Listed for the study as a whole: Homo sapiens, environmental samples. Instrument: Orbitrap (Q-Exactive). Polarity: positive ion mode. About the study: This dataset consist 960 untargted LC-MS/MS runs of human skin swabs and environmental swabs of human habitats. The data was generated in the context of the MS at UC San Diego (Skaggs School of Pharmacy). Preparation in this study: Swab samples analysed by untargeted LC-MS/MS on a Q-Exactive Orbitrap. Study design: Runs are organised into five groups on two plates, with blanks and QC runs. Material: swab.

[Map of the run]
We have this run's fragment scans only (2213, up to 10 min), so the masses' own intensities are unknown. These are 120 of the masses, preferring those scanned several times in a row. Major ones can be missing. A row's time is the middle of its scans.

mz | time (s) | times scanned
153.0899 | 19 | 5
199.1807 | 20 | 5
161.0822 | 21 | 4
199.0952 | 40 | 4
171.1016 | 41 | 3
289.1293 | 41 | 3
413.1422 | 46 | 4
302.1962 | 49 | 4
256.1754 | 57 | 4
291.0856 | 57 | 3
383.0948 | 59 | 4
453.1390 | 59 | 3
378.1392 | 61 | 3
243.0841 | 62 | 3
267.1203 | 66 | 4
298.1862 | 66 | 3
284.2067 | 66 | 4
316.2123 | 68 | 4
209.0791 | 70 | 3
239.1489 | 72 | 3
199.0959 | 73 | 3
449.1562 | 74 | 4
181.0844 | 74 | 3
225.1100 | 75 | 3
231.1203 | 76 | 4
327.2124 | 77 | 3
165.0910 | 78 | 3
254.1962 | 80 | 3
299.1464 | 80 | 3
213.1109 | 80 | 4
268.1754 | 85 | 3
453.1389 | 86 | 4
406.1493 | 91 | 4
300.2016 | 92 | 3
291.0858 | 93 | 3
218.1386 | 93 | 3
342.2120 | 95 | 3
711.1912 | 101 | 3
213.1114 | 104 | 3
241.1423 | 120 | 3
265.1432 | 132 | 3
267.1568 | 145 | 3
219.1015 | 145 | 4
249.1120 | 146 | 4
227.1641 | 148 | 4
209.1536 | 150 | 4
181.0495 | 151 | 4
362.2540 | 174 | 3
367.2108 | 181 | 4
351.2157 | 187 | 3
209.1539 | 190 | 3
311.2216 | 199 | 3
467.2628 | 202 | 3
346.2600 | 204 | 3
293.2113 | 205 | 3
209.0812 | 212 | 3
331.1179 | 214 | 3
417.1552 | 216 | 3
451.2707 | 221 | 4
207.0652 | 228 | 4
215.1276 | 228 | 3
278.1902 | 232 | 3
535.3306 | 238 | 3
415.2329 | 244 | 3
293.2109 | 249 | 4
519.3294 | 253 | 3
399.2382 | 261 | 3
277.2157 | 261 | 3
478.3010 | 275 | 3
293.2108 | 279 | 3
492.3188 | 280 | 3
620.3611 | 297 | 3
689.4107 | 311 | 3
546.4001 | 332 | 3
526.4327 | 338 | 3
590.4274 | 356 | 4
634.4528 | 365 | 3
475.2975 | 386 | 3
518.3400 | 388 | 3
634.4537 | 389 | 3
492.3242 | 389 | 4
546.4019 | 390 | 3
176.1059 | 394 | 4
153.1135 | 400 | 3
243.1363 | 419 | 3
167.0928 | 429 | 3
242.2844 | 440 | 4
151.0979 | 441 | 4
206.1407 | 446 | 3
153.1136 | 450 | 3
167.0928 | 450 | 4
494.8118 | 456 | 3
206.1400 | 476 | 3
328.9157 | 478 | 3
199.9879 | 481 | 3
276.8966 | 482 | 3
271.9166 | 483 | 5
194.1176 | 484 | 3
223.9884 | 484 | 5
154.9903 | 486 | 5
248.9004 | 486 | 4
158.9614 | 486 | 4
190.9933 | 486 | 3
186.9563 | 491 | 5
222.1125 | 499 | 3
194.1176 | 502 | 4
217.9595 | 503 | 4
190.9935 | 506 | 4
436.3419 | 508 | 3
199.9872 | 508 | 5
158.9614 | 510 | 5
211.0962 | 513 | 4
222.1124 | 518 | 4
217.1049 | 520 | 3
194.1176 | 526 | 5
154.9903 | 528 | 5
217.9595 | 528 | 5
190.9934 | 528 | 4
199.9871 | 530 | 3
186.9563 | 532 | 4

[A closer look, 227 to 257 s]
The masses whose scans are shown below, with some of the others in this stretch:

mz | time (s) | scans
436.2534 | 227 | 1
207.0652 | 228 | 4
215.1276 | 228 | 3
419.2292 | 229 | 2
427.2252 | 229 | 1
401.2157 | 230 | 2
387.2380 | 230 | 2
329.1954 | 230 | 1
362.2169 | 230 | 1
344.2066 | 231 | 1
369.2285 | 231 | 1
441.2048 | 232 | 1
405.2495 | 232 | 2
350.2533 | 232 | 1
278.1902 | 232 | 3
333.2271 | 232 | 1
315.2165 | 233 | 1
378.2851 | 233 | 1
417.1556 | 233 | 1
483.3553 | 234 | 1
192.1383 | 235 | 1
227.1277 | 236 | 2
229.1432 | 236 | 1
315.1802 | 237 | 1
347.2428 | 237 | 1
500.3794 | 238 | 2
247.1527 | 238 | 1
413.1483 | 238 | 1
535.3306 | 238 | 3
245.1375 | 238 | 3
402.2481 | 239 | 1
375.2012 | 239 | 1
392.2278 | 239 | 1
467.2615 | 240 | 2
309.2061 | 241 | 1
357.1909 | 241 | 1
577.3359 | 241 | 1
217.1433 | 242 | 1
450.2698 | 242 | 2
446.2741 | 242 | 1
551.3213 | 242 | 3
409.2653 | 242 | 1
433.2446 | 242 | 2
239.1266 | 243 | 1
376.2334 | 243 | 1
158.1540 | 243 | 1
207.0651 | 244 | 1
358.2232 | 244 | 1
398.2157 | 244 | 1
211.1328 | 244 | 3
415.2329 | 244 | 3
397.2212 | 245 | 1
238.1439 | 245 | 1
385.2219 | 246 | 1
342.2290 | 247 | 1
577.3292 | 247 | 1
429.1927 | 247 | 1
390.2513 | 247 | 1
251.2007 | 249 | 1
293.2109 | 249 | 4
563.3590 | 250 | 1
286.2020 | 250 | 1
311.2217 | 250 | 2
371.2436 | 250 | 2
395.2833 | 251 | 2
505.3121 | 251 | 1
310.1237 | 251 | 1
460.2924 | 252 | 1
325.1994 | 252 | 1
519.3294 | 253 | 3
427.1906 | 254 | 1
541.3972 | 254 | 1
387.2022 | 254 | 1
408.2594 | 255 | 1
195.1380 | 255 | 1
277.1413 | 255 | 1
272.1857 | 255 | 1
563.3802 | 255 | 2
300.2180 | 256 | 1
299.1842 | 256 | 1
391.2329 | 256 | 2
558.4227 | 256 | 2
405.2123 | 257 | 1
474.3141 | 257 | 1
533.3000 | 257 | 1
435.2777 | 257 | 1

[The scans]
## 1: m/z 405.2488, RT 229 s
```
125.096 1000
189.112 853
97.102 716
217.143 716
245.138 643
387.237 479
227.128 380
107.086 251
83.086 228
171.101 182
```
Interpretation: Best ion formula, uncertain: C20H37O8+.
Peak formulas, by exact mass: m/z 83.086 C6H11+ | m/z 97.102 C7H13+ | m/z 107.086 C8H11+ | m/z 171.101 C9H15O3+ | m/z 189.112 C9H17O4+ | m/z 217.143 C11H21O4+ | m/z 227.128 C12H19O4+ | m/z 245.138 C12H21O5+ | m/z 387.237 C20H35O7+ (H2O lost)

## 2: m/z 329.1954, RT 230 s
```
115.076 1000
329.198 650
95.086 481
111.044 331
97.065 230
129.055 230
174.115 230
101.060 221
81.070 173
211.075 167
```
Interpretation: Best ion formula, uncertain: C17H29O6+.
Peak formulas, by exact mass: m/z 81.070 C6H9+ | m/z 95.086 C7H11+ | m/z 97.065 C6H9O+ | m/z 101.060 C5H9O2+ | m/z 111.044 C6H7O2+ | m/z 115.076 C6H11O2+ | m/z 129.055 C6H9O3+ | m/z 329.198 precursor

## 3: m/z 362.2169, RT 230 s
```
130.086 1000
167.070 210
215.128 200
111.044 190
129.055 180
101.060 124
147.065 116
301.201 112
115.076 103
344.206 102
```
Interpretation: C17H32NO7+; most likely C17H31NO7 as [M+H]+. No structure assigned.
Peak formulas, by exact mass: m/z 101.060 C5H9O2+ | m/z 111.044 C6H7O2+ | m/z 115.076 C6H11O2+ | m/z 129.055 C6H9O3+ | m/z 130.086 C6H12NO2+ | m/z 147.065 C6H11O4+ | m/z 167.070 C9H11O3+ | m/z 215.128 C11H19O4+ | m/z 301.201 C16H29O5+ (CH3NO2 lost) | m/z 344.206 C17H30NO6+ (H2O lost)

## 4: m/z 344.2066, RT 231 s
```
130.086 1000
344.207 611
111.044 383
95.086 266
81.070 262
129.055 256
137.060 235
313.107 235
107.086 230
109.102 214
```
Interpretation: Best ion formula, uncertain: C17H30NO6+. This spectrum alone may not be enough to confirm it.
Peak formulas, by exact mass: m/z 81.070 C6H9+ | m/z 95.086 C7H11+ | m/z 107.086 C8H11+ | m/z 109.102 C8H13+ | m/z 111.044 C6H7O2+ | m/z 129.055 C6H9O3+ | m/z 130.086 C6H12NO2+ | m/z 137.060 C8H9O2+ | m/z 344.207 precursor

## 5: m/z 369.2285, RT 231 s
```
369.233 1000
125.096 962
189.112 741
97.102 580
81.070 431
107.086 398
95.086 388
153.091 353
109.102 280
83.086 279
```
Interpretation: Low-mass fragments fit 109.102 C8H13+, 107.086 C8H11+, 97.102 C7H13+, 95.086 C7H11+, 83.086 C6H11+, 81.070 C6H9+. Formula candidates: C20H33O6+ 0.41. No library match. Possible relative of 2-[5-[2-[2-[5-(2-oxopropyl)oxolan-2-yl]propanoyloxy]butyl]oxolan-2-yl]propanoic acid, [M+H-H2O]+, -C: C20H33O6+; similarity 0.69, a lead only.

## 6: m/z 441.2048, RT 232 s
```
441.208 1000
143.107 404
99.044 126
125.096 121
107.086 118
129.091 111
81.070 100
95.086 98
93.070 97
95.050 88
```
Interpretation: Low-mass fragments fit 129.091 C7H13O2+, 107.086 C8H11+, 99.044 C5H7O2+, 95.086 C7H11+, 95.050 C6H7O+, 93.070 C7H9+, 81.070 C6H9+. No confident formula. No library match.

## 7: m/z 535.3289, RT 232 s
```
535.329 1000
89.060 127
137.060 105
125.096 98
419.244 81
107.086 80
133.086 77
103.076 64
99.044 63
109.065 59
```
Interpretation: Low-mass fragments fit 109.065 C7H9O+, 107.086 C8H11+, 103.076 C5H11O2+, 99.044 C5H7O2+, 89.060 C4H9O2+. Formula candidates: C30H47O8+ 0.16. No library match.

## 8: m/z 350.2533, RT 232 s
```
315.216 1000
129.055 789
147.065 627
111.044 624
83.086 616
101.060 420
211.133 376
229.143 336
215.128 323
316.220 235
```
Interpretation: C17H36NO6+; most likely C17H32O6 as [M+NH4]+. No structure assigned. Likely class: Fatty Acyls.
Peak formulas, by exact mass: m/z 83.086 C6H11+ | m/z 101.060 C5H9O2+ | m/z 111.044 C6H7O2+ | m/z 129.055 C6H9O3+ | m/z 147.065 C6H11O4+ | m/z 315.216 C17H31O5+ (H2O + NH3 lost)

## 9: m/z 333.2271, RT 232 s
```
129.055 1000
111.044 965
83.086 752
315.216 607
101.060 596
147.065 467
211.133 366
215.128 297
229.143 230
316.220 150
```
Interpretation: Elutes with scan 8, and the two masses fit one molecule, C17H32O6, as [M+NH4]+ there and [M+H]+ here. So this ion is probably C17H33O6+.
Peak formulas, by exact mass: m/z 83.086 C6H11+ | m/z 101.060 C5H9O2+ | m/z 111.044 C6H7O2+ | m/z 129.055 C6H9O3+ | m/z 147.065 C6H11O4+ | m/z 215.128 C11H19O4+ | m/z 229.143 C12H21O4+ | m/z 315.216 C17H31O5+ (H2O lost)

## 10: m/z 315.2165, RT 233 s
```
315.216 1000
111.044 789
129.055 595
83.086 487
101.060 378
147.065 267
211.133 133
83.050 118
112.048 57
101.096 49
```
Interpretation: Comes out with scan 8, and together they fit one molecule, C17H32O6, as [M+NH4]+ there and [M+H-H2O]+ here. The ion is then C17H31O5+.
Peak formulas, by exact mass: m/z 83.050 C5H7O+ | m/z 83.086 C6H11+ | m/z 101.060 C5H9O2+ | m/z 101.096 C6H13O+ | m/z 111.044 C6H7O2+ | m/z 129.055 C6H9O3+ | m/z 147.065 C6H11O4+ | m/z 211.133 C12H19O3+ | m/z 315.216 precursor

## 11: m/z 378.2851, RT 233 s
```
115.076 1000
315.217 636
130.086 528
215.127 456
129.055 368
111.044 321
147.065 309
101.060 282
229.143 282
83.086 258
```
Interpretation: Formula candidates: C19H40NO6+ 0.58. Under C19H40NO6+: assigned ions: 315.217 C17H31O5+, 147.065 C6H11O4+, 129.055 C6H9O3+, 115.076 C6H11O2+, 111.044 C6H7O2+, 101.060 C5H9O2+, 83.086 C6H11+. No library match.

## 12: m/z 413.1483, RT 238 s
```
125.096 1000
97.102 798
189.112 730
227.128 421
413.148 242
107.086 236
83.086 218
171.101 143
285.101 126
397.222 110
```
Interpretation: Low-mass fragments fit 107.086 C8H11+, 97.102 C7H13+, 83.086 C6H11+. Formula candidates: C16H29O10S+ 0.40. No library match.

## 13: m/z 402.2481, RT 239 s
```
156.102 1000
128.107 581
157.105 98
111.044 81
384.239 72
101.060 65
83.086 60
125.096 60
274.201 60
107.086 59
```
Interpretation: Best ion formula, uncertain: C20H36NO7+.
Peak formulas, by exact mass: m/z 83.086 C6H11+ | m/z 101.060 C5H9O2+ | m/z 107.086 C8H11+ | m/z 111.044 C6H7O2+ | m/z 128.107 C7H14NO+ | m/z 156.102 C8H14NO2+ | m/z 274.201 C14H28NO4+ | m/z 384.239 C20H34NO6+ (H2O lost)

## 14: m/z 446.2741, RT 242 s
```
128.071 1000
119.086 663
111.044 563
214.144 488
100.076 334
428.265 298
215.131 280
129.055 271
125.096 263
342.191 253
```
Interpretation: Best ion formula, uncertain: C22H40NO8+. This ion alone may not settle the call.
Peak formulas, by exact mass: m/z 100.076 C5H10NO+ | m/z 111.044 C6H7O2+ | m/z 119.086 C9H11+ | m/z 128.071 C6H10NO2+ | m/z 129.055 C6H9O3+ | m/z 214.144 C11H20NO3+ | m/z 215.131 C14H17NO+• | m/z 342.191 C17H28NO6+ | m/z 428.265 C22H38NO7+ (H2O lost)

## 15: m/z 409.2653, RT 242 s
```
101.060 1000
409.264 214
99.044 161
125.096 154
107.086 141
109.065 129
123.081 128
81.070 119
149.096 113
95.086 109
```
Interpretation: Low-mass fragments fit 149.096 C10H13O+, 109.065 C7H9O+, 107.086 C8H11+, 101.060 C5H9O2+, 99.044 C5H7O2+, 95.086 C7H11+, 81.070 C6H9+. No confident formula. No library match.

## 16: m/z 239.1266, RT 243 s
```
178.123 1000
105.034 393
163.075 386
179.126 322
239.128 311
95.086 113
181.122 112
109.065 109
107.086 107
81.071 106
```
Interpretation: Best ion formula, uncertain: C13H19O4+.
Peak formulas, by exact mass: m/z 81.071 C6H9+ | m/z 95.086 C7H11+ | m/z 105.034 C7H5O+ | m/z 107.086 C8H11+ | m/z 109.065 C7H9O+ | m/z 163.075 C10H11O2+ (C3H8O2 lost) | m/z 181.122 C11H17O2+ (C2H2O2 lost) | m/z 239.128 precursor

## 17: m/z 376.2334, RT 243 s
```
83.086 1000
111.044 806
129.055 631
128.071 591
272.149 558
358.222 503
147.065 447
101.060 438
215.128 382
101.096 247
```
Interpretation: Best ion formula, uncertain: C18H34NO7+.
Peak formulas, by exact mass: m/z 83.086 C6H11+ | m/z 101.060 C5H9O2+ | m/z 101.096 C6H13O+ | m/z 111.044 C6H7O2+ | m/z 128.071 C6H10NO2+ | m/z 129.055 C6H9O3+ | m/z 147.065 C6H11O4+ | m/z 215.128 C11H19O4+ | m/z 272.149 C13H22NO5+ | m/z 358.222 C18H32NO6+ (H2O lost)

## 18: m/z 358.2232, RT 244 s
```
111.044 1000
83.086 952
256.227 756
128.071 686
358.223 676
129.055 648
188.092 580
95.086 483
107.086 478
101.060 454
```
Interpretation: Low-mass fragments fit 129.055 C6H9O3+, 128.071 C6H10NO2+, 111.044 C6H7O2+, 107.086 C8H11+, 101.060 C5H9O2+, 95.086 C7H11+, 83.086 C6H11+. Formula candidates: C18H32NO6+ 0.49. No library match.

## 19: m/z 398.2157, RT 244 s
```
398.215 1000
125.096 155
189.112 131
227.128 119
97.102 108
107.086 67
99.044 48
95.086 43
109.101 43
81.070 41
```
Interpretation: Low-mass fragments fit 109.101 C8H13+, 107.086 C8H11+, 99.044 C5H7O2+, 97.102 C7H13+, 95.086 C7H11+, 81.070 C6H9+. Formula candidates: C20H32NO7+ 0.18. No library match.

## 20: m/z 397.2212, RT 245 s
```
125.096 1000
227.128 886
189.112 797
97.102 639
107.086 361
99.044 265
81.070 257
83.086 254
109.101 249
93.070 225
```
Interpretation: Formula candidates: C21H33O7+ 0.71. Under C21H33O7+: assigned product ions: 227.128 C12H19O4+, 189.112 C9H17O4+, 109.101 C8H13+, 107.086 C8H11+, 99.044 C5H7O2+, 97.102 C7H13+, 93.070 C7H9+, 83.086 C6H11+, 81.070 C6H9+. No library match.

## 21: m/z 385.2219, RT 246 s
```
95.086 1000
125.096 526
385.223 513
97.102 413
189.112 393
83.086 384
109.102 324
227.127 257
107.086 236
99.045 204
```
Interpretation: Best ion formula, uncertain: C20H33O7+. This ion alone may not settle the call.
Peak formulas, by exact mass: m/z 83.086 C6H11+ | m/z 95.086 C7H11+ | m/z 97.102 C7H13+ | m/z 99.045 C5H7O2+ | m/z 107.086 C8H11+ | m/z 109.102 C8H13+ | m/z 189.112 C9H17O4+ | m/z 227.127 C12H19O4+ | m/z 385.223 precursor

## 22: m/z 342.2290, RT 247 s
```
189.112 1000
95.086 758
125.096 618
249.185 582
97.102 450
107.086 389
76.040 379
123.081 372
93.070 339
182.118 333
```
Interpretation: Tentatively the lipid FA 16:2;O2 amide of glycine (C18H31NO5, [M+H]+).
Peak formulas, by exact mass: m/z 76.040 C2H6NO2+ | m/z 93.070 C7H9+ | m/z 95.086 C7H11+ | m/z 97.102 C7H13+ | m/z 107.086 C8H11+ | m/z 182.118 C10H16NO2+ | m/z 189.112 C9H17O4+ | m/z 249.185 C16H25O2+ (C2H7NO3 lost)

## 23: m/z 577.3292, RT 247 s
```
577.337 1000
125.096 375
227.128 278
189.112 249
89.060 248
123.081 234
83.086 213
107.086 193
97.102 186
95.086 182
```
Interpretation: Low-mass fragments fit 107.086 C8H11+, 97.102 C7H13+, 95.086 C7H11+, 89.060 C4H9O2+, 83.086 C6H11+. No confident formula. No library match.

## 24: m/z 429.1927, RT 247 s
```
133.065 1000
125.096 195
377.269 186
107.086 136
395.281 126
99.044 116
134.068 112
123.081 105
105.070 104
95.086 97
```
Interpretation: Best ion formula, uncertain: C24H29O7+. This scan alone may not settle the call.
Peak formulas, by exact mass: m/z 95.086 C7H11+ | m/z 99.044 C5H7O2+ | m/z 105.070 C8H9+ | m/z 107.086 C8H11+ | m/z 133.065 C9H9O+

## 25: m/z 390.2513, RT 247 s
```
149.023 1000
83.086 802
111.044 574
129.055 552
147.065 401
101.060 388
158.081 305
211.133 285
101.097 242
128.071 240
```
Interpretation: Low-mass fragments fit 129.055 C6H9O3+, 128.071 C6H10NO2+, 111.044 C6H7O2+, 101.097 C6H13O+, 101.060 C5H9O2+, 83.086 C6H11+. No confident formula. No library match.

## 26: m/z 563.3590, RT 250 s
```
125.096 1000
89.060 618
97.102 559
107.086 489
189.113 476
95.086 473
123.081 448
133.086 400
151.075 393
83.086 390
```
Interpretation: Formula candidates: C32H51O8+ 0.62. Under C32H51O8+: assigned product ions: 189.113 C9H17O4+, 151.075 C9H11O2+, 107.086 C8H11+, 97.102 C7H13+, 95.086 C7H11+, 83.086 C6H11+. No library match.

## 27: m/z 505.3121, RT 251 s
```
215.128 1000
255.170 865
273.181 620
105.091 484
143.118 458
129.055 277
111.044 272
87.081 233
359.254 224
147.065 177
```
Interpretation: C24H45N2O9+; most likely C24H44N2O9 as [M+H]+. No structure assigned.
Peak formulas, by exact mass: m/z 87.081 C5H11O+ | m/z 105.091 C5H13O2+ | m/z 111.044 C6H7O2+ | m/z 129.055 C6H9O3+ | m/z 143.118 C7H15N2O+ | m/z 147.065 C6H11O4+ | m/z 215.128 C11H19O4+ | m/z 255.170 C13H23N2O3+ | m/z 273.181 C13H25N2O4+ | m/z 359.254 C18H35N2O5+

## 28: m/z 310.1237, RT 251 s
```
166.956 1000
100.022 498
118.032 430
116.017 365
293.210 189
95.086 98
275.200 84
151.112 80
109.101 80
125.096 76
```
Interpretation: Low-mass fragments fit 109.101 C8H13+, 95.086 C7H11+. No confident formula. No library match.

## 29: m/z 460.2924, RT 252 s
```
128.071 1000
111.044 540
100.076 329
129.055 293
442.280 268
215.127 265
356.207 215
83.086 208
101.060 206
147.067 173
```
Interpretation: Best ion formula, uncertain: C23H42NO8+. This scan alone may not settle the call.
Peak formulas, by exact mass: m/z 83.086 C6H11+ | m/z 101.060 C5H9O2+ | m/z 111.044 C6H7O2+ | m/z 129.055 C6H9O3+ | m/z 215.127 C11H19O4+ | m/z 356.207 C18H30NO6+ | m/z 442.280 C23H40NO7+ (H2O lost)

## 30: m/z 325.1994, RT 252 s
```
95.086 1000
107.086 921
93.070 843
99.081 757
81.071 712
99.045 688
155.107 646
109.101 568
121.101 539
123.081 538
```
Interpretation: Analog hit: FA 18:2;O3 | [M+H-2H2O]+ | delta +31.9898 | +O2. Ion formula C18H29O5+. The formula is firmer than the structure.
Peak formulas, by exact mass: m/z 81.071 C6H9+ | m/z 93.070 C7H9+ | m/z 95.086 C7H11+ | m/z 99.045 C5H7O2+ | m/z 107.086 C8H11+ | m/z 109.101 C8H13+ | m/z 121.101 C9H13+ | m/z 155.107 C9H15O2+

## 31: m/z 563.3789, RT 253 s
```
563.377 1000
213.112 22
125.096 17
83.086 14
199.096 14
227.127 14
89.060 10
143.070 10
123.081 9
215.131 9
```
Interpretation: [M+Na]+ of C27H56O10; a weak lead is PPG (9), CC(O)COC(C)COC(C)COC(C)COC(C)COC(C)COC(C)COC(C)COC(C)CO or something close to it. This ion alone may not settle the call.
Peak formulas, by exact mass: m/z 83.086 C6H11+ | m/z 89.060 C4H9O2+ | m/z 143.070 C7H11O3+ | m/z 199.096 C10H15O4+ | m/z 213.112 C11H17O4+ | m/z 227.127 C12H19O4+ | m/z 563.377 precursor

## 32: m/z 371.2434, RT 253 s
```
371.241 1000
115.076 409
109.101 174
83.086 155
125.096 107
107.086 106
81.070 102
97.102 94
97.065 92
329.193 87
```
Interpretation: Formula candidates: C20H35O6+ 0.87; C21H31N4O2+ 0.12. Top candidate: [M+H]+ of C20H34O6. Under C20H35O6+: peaks explained: 115.076 C6H11O2+, 109.101 C8H13+, 107.086 C8H11+, 97.102 C7H13+, 97.065 C6H9O+, 83.086 C6H11+, 81.070 C6H9+. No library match. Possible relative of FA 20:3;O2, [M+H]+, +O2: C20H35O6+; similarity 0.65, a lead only.

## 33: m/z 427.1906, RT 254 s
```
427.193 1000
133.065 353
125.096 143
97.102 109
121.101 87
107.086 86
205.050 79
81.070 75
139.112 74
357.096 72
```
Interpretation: Formula candidates: C28H27O4+ 0.70. Under C28H27O4+: fragments: 205.050 C11H9O4+, 139.112 C9H15O+, 133.065 C9H9O+, 121.101 C9H13+, 107.086 C8H11+, 97.102 C7H13+, 81.070 C6H9+. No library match.

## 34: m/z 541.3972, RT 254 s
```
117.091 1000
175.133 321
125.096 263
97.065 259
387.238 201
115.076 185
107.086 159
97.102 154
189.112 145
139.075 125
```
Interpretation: Elutes with scan 31, and together they fit one molecule, C27H56O10, as [M+Na]+ there and [M+H]+ here. So this ion is probably C27H57O10+.
Peak formulas, by exact mass: m/z 97.065 C6H9O+ | m/z 97.102 C7H13+ | m/z 107.086 C8H11+ | m/z 115.076 C6H11O2+ | m/z 117.091 C6H13O2+ | m/z 139.075 C8H11O2+ | m/z 175.133 C9H19O3+ | m/z 189.112 C9H17O4+
Structure candidates for C27H56O10 [M+H]+, most likely first: PPG (9), CC(O)COC(C)COC(C)COC(C)COC(C)COC(C)COC(C)COC(C)COC(C)CO, p=36% | something else, p=64%

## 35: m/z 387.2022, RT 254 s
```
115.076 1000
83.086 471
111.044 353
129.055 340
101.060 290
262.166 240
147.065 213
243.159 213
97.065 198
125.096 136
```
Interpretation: Formula candidates: C19H31O8+ 0.64; C20H27N4O4+ 0.13. Under C19H31O8+: fragments: 243.159 C13H23O4+, 147.065 C6H11O4+, 129.055 C6H9O3+, 115.076 C6H11O2+, 111.044 C6H7O2+, 101.060 C5H9O2+, 97.065 C6H9O+, 83.086 C6H11+. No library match.

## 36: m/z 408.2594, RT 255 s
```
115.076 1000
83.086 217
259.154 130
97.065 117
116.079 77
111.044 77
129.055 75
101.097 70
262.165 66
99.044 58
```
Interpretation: Formula candidates: C19H38NO8+ 0.75. Top candidate: [M+NH4]+ of C19H34O8. Under C19H38NO8+: peaks explained: 262.165 C12H24NO5+, 259.154 C13H23O5+, 129.055 C6H9O3+, 115.076 C6H11O2+, 111.044 C6H7O2+, 101.097 C6H13O+, 99.044 C5H7O2+, 97.065 C6H9O+, 83.086 C6H11+. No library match.

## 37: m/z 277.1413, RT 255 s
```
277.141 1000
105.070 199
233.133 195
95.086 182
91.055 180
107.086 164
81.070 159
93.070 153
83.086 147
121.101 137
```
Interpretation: C14H22NaO4+; most likely C14H22O4 as [M+Na]+. No structure assigned. This ion alone may not settle the call.
Peak formulas, by exact mass: m/z 81.070 C6H9+ | m/z 83.086 C6H11+ | m/z 91.055 C7H7+ | m/z 93.070 C7H9+ | m/z 95.086 C7H11+ | m/z 105.070 C8H9+ | m/z 107.086 C8H11+ | m/z 121.101 C9H13+ | m/z 277.141 precursor

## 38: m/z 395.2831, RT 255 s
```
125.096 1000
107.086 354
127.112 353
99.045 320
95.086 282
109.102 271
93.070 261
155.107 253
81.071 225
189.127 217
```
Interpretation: Low-mass fragments fit 127.112 C8H15O+, 109.102 C8H13+, 107.086 C8H11+, 99.045 C5H7O2+, 95.086 C7H11+, 93.070 C7H9+, 81.071 C6H9+. Formula candidates: C20H43O5S+ 0.09. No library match.

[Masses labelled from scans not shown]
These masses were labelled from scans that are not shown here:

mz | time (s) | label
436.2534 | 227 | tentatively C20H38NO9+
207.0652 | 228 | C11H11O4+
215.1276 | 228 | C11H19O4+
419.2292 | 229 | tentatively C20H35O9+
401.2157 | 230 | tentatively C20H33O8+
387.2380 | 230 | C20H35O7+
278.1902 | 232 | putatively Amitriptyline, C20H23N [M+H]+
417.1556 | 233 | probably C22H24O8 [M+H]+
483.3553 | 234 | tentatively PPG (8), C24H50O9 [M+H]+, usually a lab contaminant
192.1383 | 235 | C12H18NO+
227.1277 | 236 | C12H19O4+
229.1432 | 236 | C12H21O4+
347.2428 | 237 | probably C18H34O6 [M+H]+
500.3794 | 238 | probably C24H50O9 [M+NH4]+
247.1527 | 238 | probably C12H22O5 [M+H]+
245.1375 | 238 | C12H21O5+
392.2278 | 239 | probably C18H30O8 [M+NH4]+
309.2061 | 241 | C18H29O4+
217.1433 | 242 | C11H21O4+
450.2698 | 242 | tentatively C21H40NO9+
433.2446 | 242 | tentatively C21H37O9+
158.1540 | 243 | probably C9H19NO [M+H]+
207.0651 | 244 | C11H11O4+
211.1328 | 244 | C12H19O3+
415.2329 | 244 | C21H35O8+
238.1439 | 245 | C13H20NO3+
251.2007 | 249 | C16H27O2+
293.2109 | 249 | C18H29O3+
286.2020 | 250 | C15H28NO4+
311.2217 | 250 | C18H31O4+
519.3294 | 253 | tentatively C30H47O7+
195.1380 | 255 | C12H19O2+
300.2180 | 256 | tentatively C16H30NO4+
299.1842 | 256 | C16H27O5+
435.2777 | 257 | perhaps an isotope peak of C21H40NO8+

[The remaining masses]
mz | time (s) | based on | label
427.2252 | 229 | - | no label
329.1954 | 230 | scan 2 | tentatively C17H29O6+
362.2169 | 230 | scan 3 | probably C17H31NO7 [M+H]+
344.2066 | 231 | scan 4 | tentatively C17H30NO6+
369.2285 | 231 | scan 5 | no label
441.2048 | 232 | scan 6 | no label
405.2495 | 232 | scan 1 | tentatively C20H37O8+
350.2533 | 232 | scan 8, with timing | probably [M+NH4]+ of the molecule that gives 333.2271 (C17H32O6)
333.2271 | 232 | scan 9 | probably C17H32O6 [M+H]+
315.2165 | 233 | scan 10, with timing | probably [M+H-H2O]+ of the molecule that gives 333.2271 (C17H32O6)
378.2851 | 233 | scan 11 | no label
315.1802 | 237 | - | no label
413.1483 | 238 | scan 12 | no label
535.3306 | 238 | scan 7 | no label
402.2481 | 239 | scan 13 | tentatively C20H36NO7+
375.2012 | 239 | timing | probably [M+H]+ of the molecule that gives 392.2278 (C18H30O8)
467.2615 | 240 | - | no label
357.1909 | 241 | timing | probably [M+H-H2O]+ of the molecule that gives 392.2278 (C18H30O8)
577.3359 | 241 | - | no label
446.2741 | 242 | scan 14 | tentatively C22H40NO8+
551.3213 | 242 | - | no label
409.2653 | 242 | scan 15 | no label
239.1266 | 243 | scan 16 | tentatively C13H19O4+
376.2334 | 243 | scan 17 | tentatively C18H34NO7+
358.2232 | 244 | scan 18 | no label
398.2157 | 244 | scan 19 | no label
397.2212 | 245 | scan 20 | no label
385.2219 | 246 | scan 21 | tentatively C20H33O7+
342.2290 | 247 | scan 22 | tentatively FA 16:2;O2 amide of glycine, C18H31NO5 [M+H]+
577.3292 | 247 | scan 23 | no label
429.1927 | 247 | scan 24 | tentatively C24H29O7+
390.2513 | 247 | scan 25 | no label
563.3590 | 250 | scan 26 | no label
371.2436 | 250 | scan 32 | no label
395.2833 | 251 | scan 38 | no label
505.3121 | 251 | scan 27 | probably C24H44N2O9 [M+H]+
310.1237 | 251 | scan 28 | no label
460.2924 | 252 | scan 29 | tentatively C23H42NO8+
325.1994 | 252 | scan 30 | C18H29O5+
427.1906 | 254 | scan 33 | no label
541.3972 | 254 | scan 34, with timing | probably [M+H]+ of the molecule that gives 563.3802 (tentatively PPG (9) or an isomer), usually a lab contaminant
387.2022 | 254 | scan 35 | no label
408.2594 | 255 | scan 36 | no label
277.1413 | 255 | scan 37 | probably C14H22O4 [M+Na]+
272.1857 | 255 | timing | probably [M+NH4]+ of the molecule that gives 277.1413 (C14H22O4)
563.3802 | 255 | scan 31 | tentatively PPG (9) or an isomer, C27H56O10 [M+Na]+, usually a lab contaminant
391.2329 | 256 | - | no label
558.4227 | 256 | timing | probably [M+NH4]+ of the molecule that gives 563.3802 (tentatively PPG (9) or an isomer), usually a lab contaminant
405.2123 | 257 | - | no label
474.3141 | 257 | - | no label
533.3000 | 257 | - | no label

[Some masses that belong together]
- At 232 s, 3 masses probably come from one molecule, C17H32O6: 333.2271 [M+H]+, 350.2533 [M+NH4]+ and 315.2165 [M+H-H2O]+.
- At 239 s, 3 masses probably come from one molecule, C18H30O8: 392.2278 [M+NH4]+, 375.2012 [M+H]+ and 357.1909 [M+H-H2O]+.
- At 255 s, 2 masses probably come from one molecule, C14H22O4: 277.1413 [M+Na]+ and 272.1857 [M+NH4]+.
- At 255 s, 3 masses probably come from one molecule, tentatively PPG (9) or an isomer (C27H56O10), usually a lab contaminant: 563.3802 [M+Na]+, 541.3972 [M+H]+ and 558.4227 [M+NH4]+.